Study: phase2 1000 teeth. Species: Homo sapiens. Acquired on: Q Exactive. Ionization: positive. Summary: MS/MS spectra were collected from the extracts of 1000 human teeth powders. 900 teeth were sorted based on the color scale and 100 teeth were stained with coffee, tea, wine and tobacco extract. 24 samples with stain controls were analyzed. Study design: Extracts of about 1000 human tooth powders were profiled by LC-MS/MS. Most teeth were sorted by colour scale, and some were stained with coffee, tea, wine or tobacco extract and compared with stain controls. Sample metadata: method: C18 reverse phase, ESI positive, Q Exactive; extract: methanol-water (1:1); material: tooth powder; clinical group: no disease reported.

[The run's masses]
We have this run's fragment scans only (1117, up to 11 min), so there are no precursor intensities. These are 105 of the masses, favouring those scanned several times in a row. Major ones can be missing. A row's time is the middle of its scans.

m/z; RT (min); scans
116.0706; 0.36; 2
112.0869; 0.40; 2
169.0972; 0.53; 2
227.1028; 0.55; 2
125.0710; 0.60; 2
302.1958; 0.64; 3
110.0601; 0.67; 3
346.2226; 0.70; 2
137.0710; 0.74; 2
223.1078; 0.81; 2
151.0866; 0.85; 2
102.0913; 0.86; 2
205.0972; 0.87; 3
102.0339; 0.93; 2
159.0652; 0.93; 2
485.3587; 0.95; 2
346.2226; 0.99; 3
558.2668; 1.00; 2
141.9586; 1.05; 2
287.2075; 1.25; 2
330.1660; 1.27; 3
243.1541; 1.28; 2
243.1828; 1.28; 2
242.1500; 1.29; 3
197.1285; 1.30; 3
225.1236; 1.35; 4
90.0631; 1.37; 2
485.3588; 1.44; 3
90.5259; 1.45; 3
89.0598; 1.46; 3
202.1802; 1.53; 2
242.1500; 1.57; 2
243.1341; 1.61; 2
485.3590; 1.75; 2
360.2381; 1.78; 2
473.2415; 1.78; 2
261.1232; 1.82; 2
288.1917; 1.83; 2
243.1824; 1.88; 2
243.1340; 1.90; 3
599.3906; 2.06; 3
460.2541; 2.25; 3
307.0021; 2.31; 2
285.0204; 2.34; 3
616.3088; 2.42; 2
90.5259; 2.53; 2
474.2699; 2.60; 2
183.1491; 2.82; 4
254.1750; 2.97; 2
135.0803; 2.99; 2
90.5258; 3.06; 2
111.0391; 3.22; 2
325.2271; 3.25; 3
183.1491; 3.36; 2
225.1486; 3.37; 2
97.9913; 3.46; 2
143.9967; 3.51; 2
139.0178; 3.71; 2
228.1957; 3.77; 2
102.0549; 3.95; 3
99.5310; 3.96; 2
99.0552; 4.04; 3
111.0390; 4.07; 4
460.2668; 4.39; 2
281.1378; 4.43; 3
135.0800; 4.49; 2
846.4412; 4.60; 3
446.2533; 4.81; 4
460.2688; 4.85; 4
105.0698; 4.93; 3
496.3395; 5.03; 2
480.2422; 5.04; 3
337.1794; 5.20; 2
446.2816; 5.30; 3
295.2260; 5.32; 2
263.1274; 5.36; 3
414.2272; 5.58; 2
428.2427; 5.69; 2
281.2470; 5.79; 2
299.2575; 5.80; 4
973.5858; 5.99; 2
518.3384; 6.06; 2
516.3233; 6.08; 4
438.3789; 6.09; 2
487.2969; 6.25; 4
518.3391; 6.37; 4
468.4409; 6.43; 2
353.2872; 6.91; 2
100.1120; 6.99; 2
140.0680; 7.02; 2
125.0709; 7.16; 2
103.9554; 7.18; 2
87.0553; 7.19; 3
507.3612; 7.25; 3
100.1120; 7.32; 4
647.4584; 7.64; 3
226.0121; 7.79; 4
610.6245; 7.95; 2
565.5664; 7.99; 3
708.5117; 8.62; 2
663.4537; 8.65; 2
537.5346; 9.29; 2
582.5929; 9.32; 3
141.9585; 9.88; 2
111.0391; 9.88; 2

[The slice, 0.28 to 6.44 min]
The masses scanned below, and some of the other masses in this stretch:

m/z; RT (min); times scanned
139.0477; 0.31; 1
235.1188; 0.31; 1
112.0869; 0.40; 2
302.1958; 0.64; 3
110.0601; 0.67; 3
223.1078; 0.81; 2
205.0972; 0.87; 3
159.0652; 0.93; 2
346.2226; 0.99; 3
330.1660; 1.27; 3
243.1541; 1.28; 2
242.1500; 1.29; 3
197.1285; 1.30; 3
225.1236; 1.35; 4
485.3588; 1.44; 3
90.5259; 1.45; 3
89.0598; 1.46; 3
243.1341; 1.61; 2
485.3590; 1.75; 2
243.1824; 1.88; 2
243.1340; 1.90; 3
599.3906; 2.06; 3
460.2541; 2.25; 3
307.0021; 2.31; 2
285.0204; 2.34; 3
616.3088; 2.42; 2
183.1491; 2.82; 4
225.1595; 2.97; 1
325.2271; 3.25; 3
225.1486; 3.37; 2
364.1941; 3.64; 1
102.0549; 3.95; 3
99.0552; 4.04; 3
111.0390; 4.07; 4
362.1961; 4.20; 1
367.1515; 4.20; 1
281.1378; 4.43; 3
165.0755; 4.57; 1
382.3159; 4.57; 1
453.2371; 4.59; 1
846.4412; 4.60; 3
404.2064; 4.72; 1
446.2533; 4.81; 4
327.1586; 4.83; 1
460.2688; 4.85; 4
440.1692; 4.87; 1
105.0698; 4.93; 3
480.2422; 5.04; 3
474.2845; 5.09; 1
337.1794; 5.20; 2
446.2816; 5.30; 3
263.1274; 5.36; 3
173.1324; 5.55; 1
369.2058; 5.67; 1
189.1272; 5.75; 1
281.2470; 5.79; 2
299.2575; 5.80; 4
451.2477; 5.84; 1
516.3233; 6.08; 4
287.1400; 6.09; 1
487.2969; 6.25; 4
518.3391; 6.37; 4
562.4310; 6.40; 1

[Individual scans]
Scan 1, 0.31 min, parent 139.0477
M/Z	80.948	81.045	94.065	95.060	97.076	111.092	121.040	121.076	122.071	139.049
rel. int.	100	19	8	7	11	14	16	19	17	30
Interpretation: The ion is C4H8N2NaO2+. This ion alone may not settle the call.

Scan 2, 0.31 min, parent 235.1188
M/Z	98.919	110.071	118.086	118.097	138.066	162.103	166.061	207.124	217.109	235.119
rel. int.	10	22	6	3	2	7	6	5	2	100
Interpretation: Likely Cyclo(his-pro), O=C1C(Cc2cnc[nH]2)N=C(O)C2CCCN12 (C11H14N4O2, [M+H]+). Class: Carboxylic acids and derivatives.
Fragment ions:
- 110.071 C5H8N3+ histidine immonium
- 118.086 C5H12NO2+
- 138.066 C6H8N3O+ (C5H7NO lost)
- 162.103 C9H12N3+ (C2H3NO2 lost)
- 166.061 C7H8N3O2+ (C4H7N lost)
- 207.124 C10H15N4O+ (CO lost)
- 217.109 C11H13N4O+ (H2O lost)
- 235.119 C11H15N4O2+ (precursor)
Structure candidates for C11H14N4O2 [M+H]+, most likely first:
- 72% Cyclo(his-pro), O=C1C(Cc2cnc[nH]2)N=C(O)C2CCCN12
- 28% none of these

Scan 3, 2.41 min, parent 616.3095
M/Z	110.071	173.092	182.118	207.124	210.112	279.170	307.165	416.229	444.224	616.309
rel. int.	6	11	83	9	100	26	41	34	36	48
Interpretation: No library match. Ranked ion formulas (unconfirmed): C27H47N5O9P+, score 0.37. Low-mass fragments fit 173.092 C7H13N2O3+, 110.071 C5H8N3+.

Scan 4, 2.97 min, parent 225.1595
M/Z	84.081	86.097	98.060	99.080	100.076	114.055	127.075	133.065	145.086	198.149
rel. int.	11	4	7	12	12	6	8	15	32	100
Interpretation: Best ion formula, uncertain: C12H21N2O2+. A better scan would help confirm this.
Fragment ions:
- 84.081 C5H10N+
- 86.097 C5H12N+
- 98.060 C5H8NO+
- 99.080 C6H11O+
- 100.076 C5H10NO+
- 114.055 C5H8NO2+
- 127.075 C7H11O2+ (C5H10N2 lost)
- 133.065 C9H9O+
- 198.149 C11H20NO2+ (HCN lost)

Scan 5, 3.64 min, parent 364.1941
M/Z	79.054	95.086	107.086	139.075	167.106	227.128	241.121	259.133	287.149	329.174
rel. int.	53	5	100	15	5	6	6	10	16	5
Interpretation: C16H30NO8+; most likely C16H26O8 as [M+NH4]+. No structure assigned.
Fragment ions:
- 79.054 C6H7+
- 95.086 C7H11+
- 107.086 C8H11+
- 139.075 C8H11O2+
- 167.106 C10H15O2+
- 227.128 C12H19O4+
- 287.149 C14H23O6+ (C2H7NO2 lost)
Structure candidates for C16H26O8 [M+NH4]+, most likely first:
- 20% 3,6,8-triacetyloxyoctyl acetate, CC(=O)OCCC(CCC(CCOC(C)=O)OC(C)=O)OC(C)=O
- 8% [6-acetyloxy-2,5-bis(acetyloxymethyl)hexyl] acetate, CC(=O)OCC(CCC(COC(C)=O)COC(C)=O)COC(C)=O
- 4% 2,7,8-triacetyloxyoctyl acetate, CC(=O)OCC(CCCCC(COC(C)=O)OC(C)=O)OC(C)=O
- 4% (3,5,6-triacetyloxy-2-methylheptyl) acetate, CC(=O)OCC(C)C(CC(OC(C)=O)C(C)OC(C)=O)OC(C)=O
- 64% none of these

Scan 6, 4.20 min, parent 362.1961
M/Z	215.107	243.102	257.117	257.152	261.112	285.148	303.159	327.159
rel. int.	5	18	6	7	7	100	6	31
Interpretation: The ion is C20H28NO5+.
Fragment ions:
- 215.107 C14H15O2+
- 243.102 C15H15O3+
- 257.117 C16H17O3+
- 261.112 C15H17O4+
- 285.148 C18H21O3+ (C2H7NO2 lost)
- 303.159 C18H23O4+ (C2H5NO lost)
- 327.159 C20H23O4+ (H2O + NH3 lost)

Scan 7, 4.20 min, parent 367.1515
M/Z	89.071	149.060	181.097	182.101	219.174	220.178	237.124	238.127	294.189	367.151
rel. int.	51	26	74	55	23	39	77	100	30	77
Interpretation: Best ion formula, uncertain: C17H28KO6+. This ion alone may not settle the call. Some main peaks are unassigned, so the spectrum may be mixed.

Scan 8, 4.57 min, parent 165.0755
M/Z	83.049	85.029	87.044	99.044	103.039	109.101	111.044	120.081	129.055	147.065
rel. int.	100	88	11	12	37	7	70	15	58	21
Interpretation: Tentative: 2-deoxyglucose (C6H12O5, [M+H]+), C(C=O)C(O)C(O)C(O)CO, or a close isomer.
Fragment ions:
- 83.049 C5H7O+
- 85.029 C4H5O2+
- 87.044 C4H7O2+ (C2H6O3 lost)
- 99.044 C5H7O2+
- 103.039 C4H7O3+ (C2H6O2 lost)
- 111.044 C6H7O2+ (3 H2O lost)
- 129.055 C6H9O3+ (2 H2O lost)
- 147.065 C6H11O4+ (H2O lost)

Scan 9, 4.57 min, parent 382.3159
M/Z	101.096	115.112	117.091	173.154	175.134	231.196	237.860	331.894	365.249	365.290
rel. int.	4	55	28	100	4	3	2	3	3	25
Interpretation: C19H44NO6+; most likely C19H40O6 as [M+NH4]+. No structure assigned.
Fragment ions:
- 101.096 C6H13O+
- 115.112 C7H15O+
- 117.091 C6H13O2+
- 173.154 C10H21O2+
- 175.134 C9H19O3+
- 365.290 C19H41O6+ (NH3 lost)
Structure candidates for C19H40O6 [M+NH4]+, most likely first:
- 47% 5,8,11,14-tetramethyl-4,7,10,13,16-pentaoxaicosan-2-ol, CCCCOCC(C)OCC(C)OCC(C)OCC(C)OCC(C)O
- 11% CCCCOC(C)COC(C)COC(C)COC(C)COC(C)CO
- 9% CC(C)COC(C)COC(C)COC(C)COC(C)COC(C)CO
- 33% none of these

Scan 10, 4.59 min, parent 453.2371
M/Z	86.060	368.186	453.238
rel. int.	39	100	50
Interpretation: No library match. Ranked ion formulas (unconfirmed): C26H33N2O5+, score 0.28. Low-mass fragments fit 86.060 C4H8NO+.

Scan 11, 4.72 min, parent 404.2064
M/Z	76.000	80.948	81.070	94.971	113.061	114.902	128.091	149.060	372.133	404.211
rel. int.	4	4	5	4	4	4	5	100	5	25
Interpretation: Best ion formula, uncertain: C22H30NO6+.
Fragment ions:
- 81.070 C6H9+
- 149.060 C9H9O2+
- 404.211 C22H30NO6+ (precursor)

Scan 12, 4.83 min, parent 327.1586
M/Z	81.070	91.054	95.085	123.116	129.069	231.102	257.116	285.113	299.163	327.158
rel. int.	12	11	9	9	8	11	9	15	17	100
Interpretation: The ion is C20H23O4+.
Fragment ions:
- 81.070 C6H9+
- 91.054 C7H7+
- 95.085 C7H11+
- 123.116 C9H15+
- 129.069 C10H9+
- 231.102 C14H15O3+ (C6H8O lost)
- 257.116 C16H17O3+ (C4H6O lost)
- 285.113 C17H17O4+ (C3H6 lost)
- 299.163 C19H23O3+ (CO lost)
- 327.158 C20H23O4+ (precursor)

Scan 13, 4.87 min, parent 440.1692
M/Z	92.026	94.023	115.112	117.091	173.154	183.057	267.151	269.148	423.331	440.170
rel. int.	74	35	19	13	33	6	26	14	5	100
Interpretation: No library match. No confident formula. Low-mass fragments fit 173.154 C10H21O2+, 117.091 C6H13O2+, 115.112 C7H15O+.

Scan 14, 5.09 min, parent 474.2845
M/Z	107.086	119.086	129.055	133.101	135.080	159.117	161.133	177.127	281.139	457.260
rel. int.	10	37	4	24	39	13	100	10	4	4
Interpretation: Best ion formula, uncertain: C27H40NO6+.
Fragment ions:
- 107.086 C8H11+
- 119.086 C9H11+
- 129.055 C6H9O3+
- 133.101 C10H13+
- 135.080 C9H11O+
- 159.117 C12H15+
- 161.133 C12H17+
- 177.127 C12H17O+
- 281.139 C15H21O5+
- 457.260 C27H37O6+ (NH3 lost)

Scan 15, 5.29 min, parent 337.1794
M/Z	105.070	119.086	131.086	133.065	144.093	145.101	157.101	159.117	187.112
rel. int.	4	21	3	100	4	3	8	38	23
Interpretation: Best ion formula, uncertain: C22H25O3+.
Fragment ions:
- 105.070 C8H9+
- 119.086 C9H11+
- 133.065 C9H9O+
- 157.101 C12H13+
- 159.117 C12H15+
- 187.112 C13H15O+

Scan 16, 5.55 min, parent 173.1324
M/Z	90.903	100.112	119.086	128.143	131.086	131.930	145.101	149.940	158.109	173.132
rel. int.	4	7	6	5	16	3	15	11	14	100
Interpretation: The ion is C13H17+.
Fragment ions:
- 119.086 C9H11+ (C4H6 lost)
- 131.086 C10H11+ (C3H6 lost)
- 145.101 C11H13+ (C2H4 lost)
- 158.109 C12H14+•
- 173.132 C13H17+ (precursor)
Structure candidates for C13H18O [M+H-H2O]+, most likely first:
- 10% 4,6,7-trimethyl-1,2,3,4-tetrahydronaphthalen-1-ol, Cc1cc2c(cc1C)C(O)CCC2C
- 4% 2,2,4,7-tetramethyl-1,3-dihydroinden-1-ol, Cc1ccc(C)c2c1CC(C)(C)C2O
- 86% none of these

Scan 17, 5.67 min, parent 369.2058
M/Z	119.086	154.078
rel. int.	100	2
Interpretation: Best ion formula, uncertain: C23H29O4+.
Fragment ions:
- 119.086 C9H11+

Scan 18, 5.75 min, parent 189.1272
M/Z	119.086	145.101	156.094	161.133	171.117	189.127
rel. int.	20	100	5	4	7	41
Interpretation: The ion is C13H17O+.
Fragment ions:
- 119.086 C9H11+ (C4H6O lost)
- 145.101 C11H13+ (C2H4O lost)
- 161.133 C12H17+ (CO lost)
- 171.117 C13H15+ (H2O lost)
- 189.127 C13H17O+ (precursor)

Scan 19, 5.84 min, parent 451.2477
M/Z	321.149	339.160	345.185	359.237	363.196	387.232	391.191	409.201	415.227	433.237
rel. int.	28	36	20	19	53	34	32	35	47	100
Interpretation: The ion is C28H35O5+.
Fragment ions:
- 321.149 C21H21O3+
- 339.160 C21H23O4+
- 345.185 C24H25O2+
- 359.237 C26H31O+ (C2H4O4 lost)
- 363.196 C24H27O3+ (C4H8O2 lost)
- 387.232 C27H31O2+ (CH2O2 + H2O lost)
- 391.191 C25H27O4+ (C3H8O lost)
- 409.201 C25H29O5+ (C3H6 lost)
- 415.227 C28H31O3+ (2 H2O lost)
- 433.237 C28H33O4+ (H2O lost)

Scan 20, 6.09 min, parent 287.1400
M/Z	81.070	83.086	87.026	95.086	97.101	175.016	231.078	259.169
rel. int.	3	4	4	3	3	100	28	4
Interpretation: C14H24O4P+; most likely C14H23O4P as [M+H]+. No structure assigned.
Fragment ions:
- 175.016 C6H8O4P+
- 231.078 C10H16O4P+ (C4H8 lost)

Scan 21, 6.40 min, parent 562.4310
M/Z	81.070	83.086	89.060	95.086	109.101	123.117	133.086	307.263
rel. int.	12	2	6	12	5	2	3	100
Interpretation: The ion is C30H60NO8+.
Fragment ions:
- 81.070 C6H9+
- 95.086 C7H11+
- 109.101 C8H13+
- 307.263 C20H35O2+

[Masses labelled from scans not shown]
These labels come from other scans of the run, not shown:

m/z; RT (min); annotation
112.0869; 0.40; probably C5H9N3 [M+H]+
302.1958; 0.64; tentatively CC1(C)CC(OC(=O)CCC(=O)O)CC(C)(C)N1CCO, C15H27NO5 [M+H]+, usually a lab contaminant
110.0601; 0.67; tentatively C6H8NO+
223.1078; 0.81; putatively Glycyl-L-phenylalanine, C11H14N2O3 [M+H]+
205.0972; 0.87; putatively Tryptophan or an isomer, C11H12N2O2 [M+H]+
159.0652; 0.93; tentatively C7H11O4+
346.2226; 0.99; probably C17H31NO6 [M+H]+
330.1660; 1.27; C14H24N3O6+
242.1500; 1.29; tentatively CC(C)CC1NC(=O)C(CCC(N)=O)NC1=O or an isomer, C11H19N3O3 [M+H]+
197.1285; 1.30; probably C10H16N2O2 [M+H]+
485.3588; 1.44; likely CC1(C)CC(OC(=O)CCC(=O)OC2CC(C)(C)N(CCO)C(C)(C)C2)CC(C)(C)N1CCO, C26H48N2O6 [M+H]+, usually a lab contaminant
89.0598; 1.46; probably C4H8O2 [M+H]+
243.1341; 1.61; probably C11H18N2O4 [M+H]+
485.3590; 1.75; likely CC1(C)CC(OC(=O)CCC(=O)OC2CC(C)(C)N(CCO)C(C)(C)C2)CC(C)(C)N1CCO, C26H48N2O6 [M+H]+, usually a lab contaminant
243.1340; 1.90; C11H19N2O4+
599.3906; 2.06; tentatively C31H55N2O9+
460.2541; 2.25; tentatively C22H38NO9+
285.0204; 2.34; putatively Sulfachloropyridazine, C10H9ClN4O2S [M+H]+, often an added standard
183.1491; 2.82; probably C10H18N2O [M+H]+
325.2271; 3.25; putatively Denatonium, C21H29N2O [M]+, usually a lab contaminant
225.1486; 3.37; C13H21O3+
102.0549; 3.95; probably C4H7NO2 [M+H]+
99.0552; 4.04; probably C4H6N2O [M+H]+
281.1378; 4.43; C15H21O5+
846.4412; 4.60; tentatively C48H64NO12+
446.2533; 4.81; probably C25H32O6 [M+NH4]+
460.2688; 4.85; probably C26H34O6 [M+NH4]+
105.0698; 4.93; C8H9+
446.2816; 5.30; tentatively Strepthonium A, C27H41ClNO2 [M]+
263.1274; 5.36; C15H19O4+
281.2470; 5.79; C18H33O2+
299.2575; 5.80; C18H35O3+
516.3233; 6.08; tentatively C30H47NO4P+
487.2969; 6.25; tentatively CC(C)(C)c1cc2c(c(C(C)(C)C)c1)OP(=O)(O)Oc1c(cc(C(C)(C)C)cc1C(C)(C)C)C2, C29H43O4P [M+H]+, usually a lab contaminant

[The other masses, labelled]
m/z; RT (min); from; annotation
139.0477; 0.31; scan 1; probably C4H8N2NaO2+
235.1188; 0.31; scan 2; likely Cyclo(his-pro), C11H14N4O2 [M+H]+
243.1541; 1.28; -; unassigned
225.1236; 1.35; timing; probably [M+H-NH3]+ of the molecule that gives 242.1500 (tentatively CC(C)CC1NC(=O)C(CCC(N)=O)NC1=O or an isomer)
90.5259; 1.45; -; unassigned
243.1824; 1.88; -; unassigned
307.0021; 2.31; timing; probably [M+Na]+ of the molecule that gives 285.0204 (putatively Sulfachloropyridazine), often an added standard
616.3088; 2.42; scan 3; unassigned
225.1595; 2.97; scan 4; tentatively C12H21N2O2+
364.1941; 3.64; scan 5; probably C16H26O8 [M+NH4]+
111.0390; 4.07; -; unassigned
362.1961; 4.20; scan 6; C20H28NO5+
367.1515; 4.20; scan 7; tentatively C17H28KO6+ (the spectrum may be mixed)
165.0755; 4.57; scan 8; tentatively 2-deoxyglucose or an isomer, C6H12O5 [M+H]+
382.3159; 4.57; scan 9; probably C19H40O6 [M+NH4]+
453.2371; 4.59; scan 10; unassigned
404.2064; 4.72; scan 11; tentatively C22H30NO6+
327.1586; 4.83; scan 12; C20H23O4+
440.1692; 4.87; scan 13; unassigned
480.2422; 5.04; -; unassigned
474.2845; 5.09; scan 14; tentatively C27H40NO6+
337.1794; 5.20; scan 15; tentatively C22H25O3+
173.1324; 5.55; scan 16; C13H17+
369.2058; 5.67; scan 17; tentatively C23H29O4+
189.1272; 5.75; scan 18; C13H17O+
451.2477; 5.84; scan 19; C28H35O5+
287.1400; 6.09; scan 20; probably C14H23O4P [M+H]+
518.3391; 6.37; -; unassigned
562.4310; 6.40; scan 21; C30H60NO8+

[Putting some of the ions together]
- At 1.29 min, 2 masses probably come from one molecule, tentatively CC(C)CC1NC(=O)C(CCC(N)=O)NC1=O or an isomer (C11H19N3O3): 242.1500 [M+H]+ and 225.1236 [M+H-NH3]+.
- At 2.34 min, 2 masses probably come from one molecule, putatively Sulfachloropyridazine (C10H9ClN4O2S), often an added standard: 285.0204 [M+H]+ and 307.0021 [M+Na]+.